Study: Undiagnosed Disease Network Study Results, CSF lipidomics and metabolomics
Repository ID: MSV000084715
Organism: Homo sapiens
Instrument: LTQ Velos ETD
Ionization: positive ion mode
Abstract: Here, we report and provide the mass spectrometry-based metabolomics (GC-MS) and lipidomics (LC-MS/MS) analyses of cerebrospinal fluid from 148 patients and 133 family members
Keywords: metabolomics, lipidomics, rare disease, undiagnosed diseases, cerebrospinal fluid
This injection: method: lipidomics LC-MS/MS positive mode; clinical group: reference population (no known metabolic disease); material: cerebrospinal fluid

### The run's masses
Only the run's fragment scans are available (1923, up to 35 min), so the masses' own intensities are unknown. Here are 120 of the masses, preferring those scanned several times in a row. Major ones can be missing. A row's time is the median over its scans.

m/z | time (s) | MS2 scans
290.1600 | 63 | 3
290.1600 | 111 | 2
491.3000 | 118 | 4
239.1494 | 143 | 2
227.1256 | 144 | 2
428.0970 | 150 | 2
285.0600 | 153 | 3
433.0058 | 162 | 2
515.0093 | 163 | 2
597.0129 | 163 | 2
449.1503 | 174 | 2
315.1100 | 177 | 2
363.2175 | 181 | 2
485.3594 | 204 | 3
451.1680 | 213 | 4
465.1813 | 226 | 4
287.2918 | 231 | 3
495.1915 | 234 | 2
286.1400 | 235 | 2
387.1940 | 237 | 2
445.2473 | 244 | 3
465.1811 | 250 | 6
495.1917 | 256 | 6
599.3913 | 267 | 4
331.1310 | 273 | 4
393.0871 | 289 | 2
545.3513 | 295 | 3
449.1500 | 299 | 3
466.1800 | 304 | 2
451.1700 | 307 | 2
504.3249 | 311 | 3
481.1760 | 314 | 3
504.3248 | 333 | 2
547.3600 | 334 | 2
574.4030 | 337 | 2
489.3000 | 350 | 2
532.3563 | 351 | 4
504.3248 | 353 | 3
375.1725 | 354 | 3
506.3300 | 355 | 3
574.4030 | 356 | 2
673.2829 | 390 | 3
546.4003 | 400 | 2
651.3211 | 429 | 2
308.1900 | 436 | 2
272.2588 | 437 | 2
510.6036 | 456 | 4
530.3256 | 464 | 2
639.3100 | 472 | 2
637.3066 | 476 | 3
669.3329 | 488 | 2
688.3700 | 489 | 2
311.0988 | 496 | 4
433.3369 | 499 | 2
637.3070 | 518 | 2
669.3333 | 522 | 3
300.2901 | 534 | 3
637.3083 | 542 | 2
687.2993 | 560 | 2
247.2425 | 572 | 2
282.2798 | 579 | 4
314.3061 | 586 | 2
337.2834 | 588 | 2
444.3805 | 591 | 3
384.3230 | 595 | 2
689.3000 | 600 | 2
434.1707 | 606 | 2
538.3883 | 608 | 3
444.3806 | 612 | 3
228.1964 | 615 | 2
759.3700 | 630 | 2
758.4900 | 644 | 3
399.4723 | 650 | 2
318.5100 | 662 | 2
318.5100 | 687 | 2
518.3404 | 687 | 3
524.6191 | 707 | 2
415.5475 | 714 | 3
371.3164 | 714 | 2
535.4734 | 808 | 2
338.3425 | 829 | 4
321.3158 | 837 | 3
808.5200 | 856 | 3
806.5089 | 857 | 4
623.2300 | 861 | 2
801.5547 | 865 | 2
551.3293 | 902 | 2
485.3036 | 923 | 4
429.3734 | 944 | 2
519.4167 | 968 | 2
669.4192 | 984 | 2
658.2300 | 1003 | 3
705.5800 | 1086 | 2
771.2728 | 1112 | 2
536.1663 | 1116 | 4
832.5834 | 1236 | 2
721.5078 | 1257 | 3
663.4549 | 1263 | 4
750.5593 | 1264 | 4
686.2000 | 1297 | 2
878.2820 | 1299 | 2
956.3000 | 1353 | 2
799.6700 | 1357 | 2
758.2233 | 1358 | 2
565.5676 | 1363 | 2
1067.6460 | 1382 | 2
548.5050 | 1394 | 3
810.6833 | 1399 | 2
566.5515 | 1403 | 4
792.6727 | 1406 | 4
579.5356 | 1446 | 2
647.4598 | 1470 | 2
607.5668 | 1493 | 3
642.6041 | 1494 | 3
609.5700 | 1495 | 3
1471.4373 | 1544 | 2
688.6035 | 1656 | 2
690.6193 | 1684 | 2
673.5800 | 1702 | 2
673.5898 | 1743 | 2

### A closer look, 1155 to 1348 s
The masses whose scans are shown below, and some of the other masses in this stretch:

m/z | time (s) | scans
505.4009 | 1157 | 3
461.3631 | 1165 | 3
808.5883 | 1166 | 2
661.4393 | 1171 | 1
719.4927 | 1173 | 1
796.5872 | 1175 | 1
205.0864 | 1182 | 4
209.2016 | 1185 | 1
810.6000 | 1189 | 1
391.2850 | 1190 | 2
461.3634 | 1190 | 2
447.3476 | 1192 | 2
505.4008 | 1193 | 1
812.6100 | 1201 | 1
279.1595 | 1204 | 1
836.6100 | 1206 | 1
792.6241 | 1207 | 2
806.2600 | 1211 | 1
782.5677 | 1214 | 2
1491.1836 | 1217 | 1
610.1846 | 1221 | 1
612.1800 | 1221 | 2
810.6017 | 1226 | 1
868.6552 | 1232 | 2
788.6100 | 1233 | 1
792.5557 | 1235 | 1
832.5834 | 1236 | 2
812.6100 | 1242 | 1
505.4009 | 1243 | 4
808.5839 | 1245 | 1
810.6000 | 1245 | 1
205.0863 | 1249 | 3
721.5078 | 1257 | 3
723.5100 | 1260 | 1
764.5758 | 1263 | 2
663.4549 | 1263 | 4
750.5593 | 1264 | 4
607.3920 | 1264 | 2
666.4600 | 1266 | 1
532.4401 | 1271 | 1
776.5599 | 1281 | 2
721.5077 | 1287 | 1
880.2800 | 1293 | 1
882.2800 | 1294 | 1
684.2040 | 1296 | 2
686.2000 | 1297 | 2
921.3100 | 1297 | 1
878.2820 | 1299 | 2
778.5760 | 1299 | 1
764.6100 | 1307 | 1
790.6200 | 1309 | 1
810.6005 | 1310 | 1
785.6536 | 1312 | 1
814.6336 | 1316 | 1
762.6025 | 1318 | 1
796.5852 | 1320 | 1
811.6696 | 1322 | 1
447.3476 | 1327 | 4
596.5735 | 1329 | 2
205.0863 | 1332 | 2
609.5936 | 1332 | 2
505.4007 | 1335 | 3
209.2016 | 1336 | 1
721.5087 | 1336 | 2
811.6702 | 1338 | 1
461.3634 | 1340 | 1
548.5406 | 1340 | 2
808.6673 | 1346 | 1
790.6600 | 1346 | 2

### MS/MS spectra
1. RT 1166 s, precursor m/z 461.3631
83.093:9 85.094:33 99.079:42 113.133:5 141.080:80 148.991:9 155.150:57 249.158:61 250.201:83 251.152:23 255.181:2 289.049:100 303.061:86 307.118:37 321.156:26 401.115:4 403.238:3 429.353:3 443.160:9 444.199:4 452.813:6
Ion formula C29H49O4+; adduct and structure open. A better scan would help confirm this. Much of the strong signal is not assigned to this ion.

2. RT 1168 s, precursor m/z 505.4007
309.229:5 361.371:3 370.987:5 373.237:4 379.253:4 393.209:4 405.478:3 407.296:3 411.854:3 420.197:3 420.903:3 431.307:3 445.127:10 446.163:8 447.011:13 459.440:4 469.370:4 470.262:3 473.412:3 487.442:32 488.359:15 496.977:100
Best ion formula, uncertain: C30H53N2O4+. A better scan would help confirm this. Much of the strong signal is not assigned to this ion.

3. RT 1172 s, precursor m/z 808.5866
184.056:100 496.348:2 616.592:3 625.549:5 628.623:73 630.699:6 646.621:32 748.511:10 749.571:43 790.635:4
Best ion formula, uncertain: C46H83NO8P+. Much of the strong signal is not assigned to this ion.

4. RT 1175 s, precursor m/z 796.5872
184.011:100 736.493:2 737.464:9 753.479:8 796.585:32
Best ion formula, uncertain: C45H83NO8P+. A better scan would help confirm this. Much of the strong signal is not assigned to this ion.

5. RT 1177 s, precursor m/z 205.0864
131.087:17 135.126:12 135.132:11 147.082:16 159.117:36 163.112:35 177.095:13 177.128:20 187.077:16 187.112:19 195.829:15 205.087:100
Best ion formula, uncertain: C12H13O3+. A better scan would help confirm this.

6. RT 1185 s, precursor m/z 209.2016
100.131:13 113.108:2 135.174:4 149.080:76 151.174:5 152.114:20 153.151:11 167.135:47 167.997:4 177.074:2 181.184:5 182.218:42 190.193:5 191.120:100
Ion formula C13H25N2+; adduct and structure open. A better scan would help confirm this. Much of the strong signal is not assigned to this ion.

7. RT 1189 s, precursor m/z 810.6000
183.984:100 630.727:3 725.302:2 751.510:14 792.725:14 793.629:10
Best ion formula, uncertain: C46H85NO8P+. A better scan would help confirm this. Much of the strong signal is not assigned to this ion.

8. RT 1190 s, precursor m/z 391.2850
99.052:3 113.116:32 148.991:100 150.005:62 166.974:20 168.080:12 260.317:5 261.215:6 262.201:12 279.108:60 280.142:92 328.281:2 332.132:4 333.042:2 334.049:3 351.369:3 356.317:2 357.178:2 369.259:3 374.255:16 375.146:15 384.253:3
Best ion formula, uncertain: C24H39O4+. A better scan would help confirm this. Much of the strong signal is not assigned to this ion.

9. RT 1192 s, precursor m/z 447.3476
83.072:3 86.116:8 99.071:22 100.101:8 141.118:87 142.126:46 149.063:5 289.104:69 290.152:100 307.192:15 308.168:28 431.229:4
Best ion formula, uncertain: C28H47O4+. Much of the strong signal is not assigned to this ion.

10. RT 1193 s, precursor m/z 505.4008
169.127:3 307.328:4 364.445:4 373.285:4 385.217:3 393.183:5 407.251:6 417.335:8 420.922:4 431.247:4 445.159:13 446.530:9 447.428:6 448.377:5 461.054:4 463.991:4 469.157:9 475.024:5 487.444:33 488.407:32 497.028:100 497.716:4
Best ion formula, uncertain: C30H53N2O4+. A better scan would help confirm this. Much of the strong signal is not assigned to this ion.

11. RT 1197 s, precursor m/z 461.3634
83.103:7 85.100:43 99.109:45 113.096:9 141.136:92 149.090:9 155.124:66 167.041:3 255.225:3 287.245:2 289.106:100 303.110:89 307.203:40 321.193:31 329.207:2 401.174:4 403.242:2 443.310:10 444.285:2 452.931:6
Ion formula C29H49O4+; adduct and structure open. A better scan would help confirm this. Much of the strong signal is not assigned to this ion.

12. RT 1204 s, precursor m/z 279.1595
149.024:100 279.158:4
Likely formula C16H22O4 ([M+H]+, ion C16H23O4+). Estimated probability 0.81. Likely class: Benzene and substituted derivatives.

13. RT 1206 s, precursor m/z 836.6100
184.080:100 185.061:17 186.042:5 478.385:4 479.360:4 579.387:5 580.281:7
Best ion formula, uncertain: C44H86NO13+. A better scan would help confirm this.

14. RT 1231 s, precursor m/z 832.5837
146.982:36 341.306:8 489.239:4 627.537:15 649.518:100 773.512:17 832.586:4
Peaks explained: 773.512 C43H75NaO8P+, 627.537 C41H71O4+, 489.239 C25H39NaO6P+, 341.306 C21H41O3+, 146.982 C2H5NaO4P+. A weak lead: PC 38:4, C46H84NO8P, [M+Na]+. Estimated probability 0.50.

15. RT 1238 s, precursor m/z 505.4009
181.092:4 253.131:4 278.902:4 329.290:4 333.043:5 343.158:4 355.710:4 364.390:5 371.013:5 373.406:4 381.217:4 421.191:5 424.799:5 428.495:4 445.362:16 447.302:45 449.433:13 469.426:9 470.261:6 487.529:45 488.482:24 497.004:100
Best ion formula, uncertain: C30H53N2O4+. A better scan would help confirm this. Much of the strong signal is not assigned to this ion.

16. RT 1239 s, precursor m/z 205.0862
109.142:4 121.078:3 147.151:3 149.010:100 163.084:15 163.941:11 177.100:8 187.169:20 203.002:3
Best ion formula, uncertain: C12H13O3+. A better scan would help confirm this. Much of the strong signal is not assigned to this ion.

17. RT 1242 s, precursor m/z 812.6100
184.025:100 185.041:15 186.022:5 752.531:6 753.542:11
A weak lead: PC 38:4, C46H84NO8P, [M+H]+. What was isolated is the M+2 isotope of that ion. Estimated probability 0.66.

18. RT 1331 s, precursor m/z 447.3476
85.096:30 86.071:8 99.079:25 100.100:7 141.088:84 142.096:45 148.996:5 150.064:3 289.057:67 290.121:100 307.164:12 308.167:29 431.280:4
Best ion formula, uncertain: C28H47O4+. A better scan would help confirm this. Much of the strong signal is not assigned to this ion.

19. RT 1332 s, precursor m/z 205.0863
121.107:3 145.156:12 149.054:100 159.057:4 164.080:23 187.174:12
Best ion formula, uncertain: C12H13O3+. A better scan would help confirm this. Much of the strong signal is not assigned to this ion.

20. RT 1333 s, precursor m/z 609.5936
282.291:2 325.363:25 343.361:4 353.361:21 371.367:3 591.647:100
Ion formula C38H77N2O3+; adduct and structure open. A better scan would help confirm this. Much of the strong signal is not assigned to this ion.

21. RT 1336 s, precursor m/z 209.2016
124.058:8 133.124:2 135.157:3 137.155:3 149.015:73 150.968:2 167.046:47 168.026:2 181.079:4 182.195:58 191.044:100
Ion formula C13H25N2+; adduct and structure open. A better scan would help confirm this. Much of the strong signal is not assigned to this ion.

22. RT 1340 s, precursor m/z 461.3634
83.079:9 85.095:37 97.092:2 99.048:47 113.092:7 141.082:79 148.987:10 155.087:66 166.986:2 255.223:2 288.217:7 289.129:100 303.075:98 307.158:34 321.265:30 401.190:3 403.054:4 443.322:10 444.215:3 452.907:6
Ion formula C29H49O4+; adduct and structure open. A better scan would help confirm this. Much of the strong signal is not assigned to this ion.

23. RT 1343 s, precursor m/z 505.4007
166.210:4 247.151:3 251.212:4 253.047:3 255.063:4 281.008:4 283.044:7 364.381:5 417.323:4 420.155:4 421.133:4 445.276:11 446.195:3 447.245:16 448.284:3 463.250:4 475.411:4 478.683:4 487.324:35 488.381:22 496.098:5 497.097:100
Best ion formula, uncertain: C30H53N2O4+. A better scan would help confirm this. Much of the strong signal is not assigned to this ion.

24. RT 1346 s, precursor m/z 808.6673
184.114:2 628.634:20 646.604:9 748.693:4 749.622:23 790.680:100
Best ion formula, uncertain: C48H90NO8+. A better scan would help confirm this. Much of the strong signal is not assigned to this ion.

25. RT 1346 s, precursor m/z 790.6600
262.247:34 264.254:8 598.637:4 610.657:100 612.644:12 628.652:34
Ion formula C48H88NO7+; adduct and structure open. A better scan would help confirm this.

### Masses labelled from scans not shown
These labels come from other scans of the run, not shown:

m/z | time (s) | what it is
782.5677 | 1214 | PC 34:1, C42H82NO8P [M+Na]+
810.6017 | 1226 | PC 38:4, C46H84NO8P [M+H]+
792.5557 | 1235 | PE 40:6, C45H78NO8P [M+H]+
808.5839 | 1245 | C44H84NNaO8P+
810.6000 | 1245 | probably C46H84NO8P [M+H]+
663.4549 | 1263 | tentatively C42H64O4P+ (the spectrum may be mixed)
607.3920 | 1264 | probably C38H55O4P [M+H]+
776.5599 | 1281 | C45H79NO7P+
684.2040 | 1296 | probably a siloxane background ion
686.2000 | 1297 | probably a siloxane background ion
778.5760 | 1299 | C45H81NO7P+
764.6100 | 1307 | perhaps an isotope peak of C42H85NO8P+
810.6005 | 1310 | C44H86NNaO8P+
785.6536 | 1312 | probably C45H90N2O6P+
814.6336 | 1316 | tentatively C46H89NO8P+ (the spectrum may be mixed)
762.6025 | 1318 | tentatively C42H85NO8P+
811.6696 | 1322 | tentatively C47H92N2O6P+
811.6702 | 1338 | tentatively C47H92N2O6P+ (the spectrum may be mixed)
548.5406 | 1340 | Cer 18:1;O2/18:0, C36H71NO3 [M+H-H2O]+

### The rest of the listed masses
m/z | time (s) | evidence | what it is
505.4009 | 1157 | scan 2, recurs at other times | tentatively C30H53N2O4+ (the spectrum may be mixed) (perhaps background, or a peak's tail)
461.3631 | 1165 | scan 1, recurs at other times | probably C29H49O4+ (the spectrum may be mixed) (perhaps background, or a peak's tail)
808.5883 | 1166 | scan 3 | tentatively C46H83NO8P+ (the spectrum may be mixed)
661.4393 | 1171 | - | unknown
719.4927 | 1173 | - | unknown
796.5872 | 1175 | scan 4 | tentatively C45H83NO8P+ (the spectrum may be mixed)
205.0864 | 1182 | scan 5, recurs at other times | tentatively C12H13O3+ (perhaps background, or a peak's tail)
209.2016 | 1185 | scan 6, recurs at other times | probably C13H25N2+ (the spectrum may be mixed) (perhaps background, or a peak's tail)
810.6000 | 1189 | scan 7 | tentatively C46H85NO8P+ (the spectrum may be mixed)
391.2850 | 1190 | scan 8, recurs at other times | tentatively C24H39O4+ (the spectrum may be mixed) (perhaps background, or a peak's tail)
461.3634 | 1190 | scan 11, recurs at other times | probably C29H49O4+ (the spectrum may be mixed) (perhaps background, or a peak's tail)
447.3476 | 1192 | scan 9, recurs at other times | tentatively C28H47O4+ (the spectrum may be mixed) (perhaps background, or a peak's tail)
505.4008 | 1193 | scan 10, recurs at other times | tentatively C30H53N2O4+ (the spectrum may be mixed) (perhaps background, or a peak's tail)
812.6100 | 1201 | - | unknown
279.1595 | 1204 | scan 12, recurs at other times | probably C16H22O4 [M+H]+ (perhaps background, or a peak's tail)
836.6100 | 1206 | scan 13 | tentatively C44H86NO13+
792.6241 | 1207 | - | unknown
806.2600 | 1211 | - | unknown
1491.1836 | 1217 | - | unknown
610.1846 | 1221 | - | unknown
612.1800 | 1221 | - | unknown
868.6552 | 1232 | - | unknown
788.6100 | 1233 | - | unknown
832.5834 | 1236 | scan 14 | tentatively PC 38:4, C46H84NO8P [M+Na]+
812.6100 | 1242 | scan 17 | perhaps an isotope peak of C46H85NO8P+
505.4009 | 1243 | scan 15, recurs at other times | tentatively C30H53N2O4+ (the spectrum may be mixed) (perhaps background, or a peak's tail)
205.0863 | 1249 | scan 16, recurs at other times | tentatively C12H13O3+ (the spectrum may be mixed) (perhaps background, or a peak's tail)
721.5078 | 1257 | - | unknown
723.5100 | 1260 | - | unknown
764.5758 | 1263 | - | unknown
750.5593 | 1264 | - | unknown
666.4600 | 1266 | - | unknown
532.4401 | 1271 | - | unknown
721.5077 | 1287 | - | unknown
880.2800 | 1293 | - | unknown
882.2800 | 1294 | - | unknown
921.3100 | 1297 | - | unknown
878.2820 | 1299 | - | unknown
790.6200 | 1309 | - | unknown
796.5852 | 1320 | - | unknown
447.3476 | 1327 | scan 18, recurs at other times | tentatively C28H47O4+ (the spectrum may be mixed) (perhaps background, or a peak's tail)
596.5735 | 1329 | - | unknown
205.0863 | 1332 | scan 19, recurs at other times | tentatively C12H13O3+ (the spectrum may be mixed) (perhaps background, or a peak's tail)
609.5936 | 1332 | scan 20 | probably C38H77N2O3+ (the spectrum may be mixed)
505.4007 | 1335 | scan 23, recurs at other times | tentatively C30H53N2O4+ (the spectrum may be mixed) (perhaps background, or a peak's tail)
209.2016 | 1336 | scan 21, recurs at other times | probably C13H25N2+ (the spectrum may be mixed) (perhaps background, or a peak's tail)
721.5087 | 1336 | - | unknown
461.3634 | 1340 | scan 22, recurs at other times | probably C29H49O4+ (the spectrum may be mixed) (perhaps background, or a peak's tail)
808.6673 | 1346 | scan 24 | tentatively C48H90NO8+ (the spectrum may be mixed)
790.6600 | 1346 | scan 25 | probably C48H88NO7+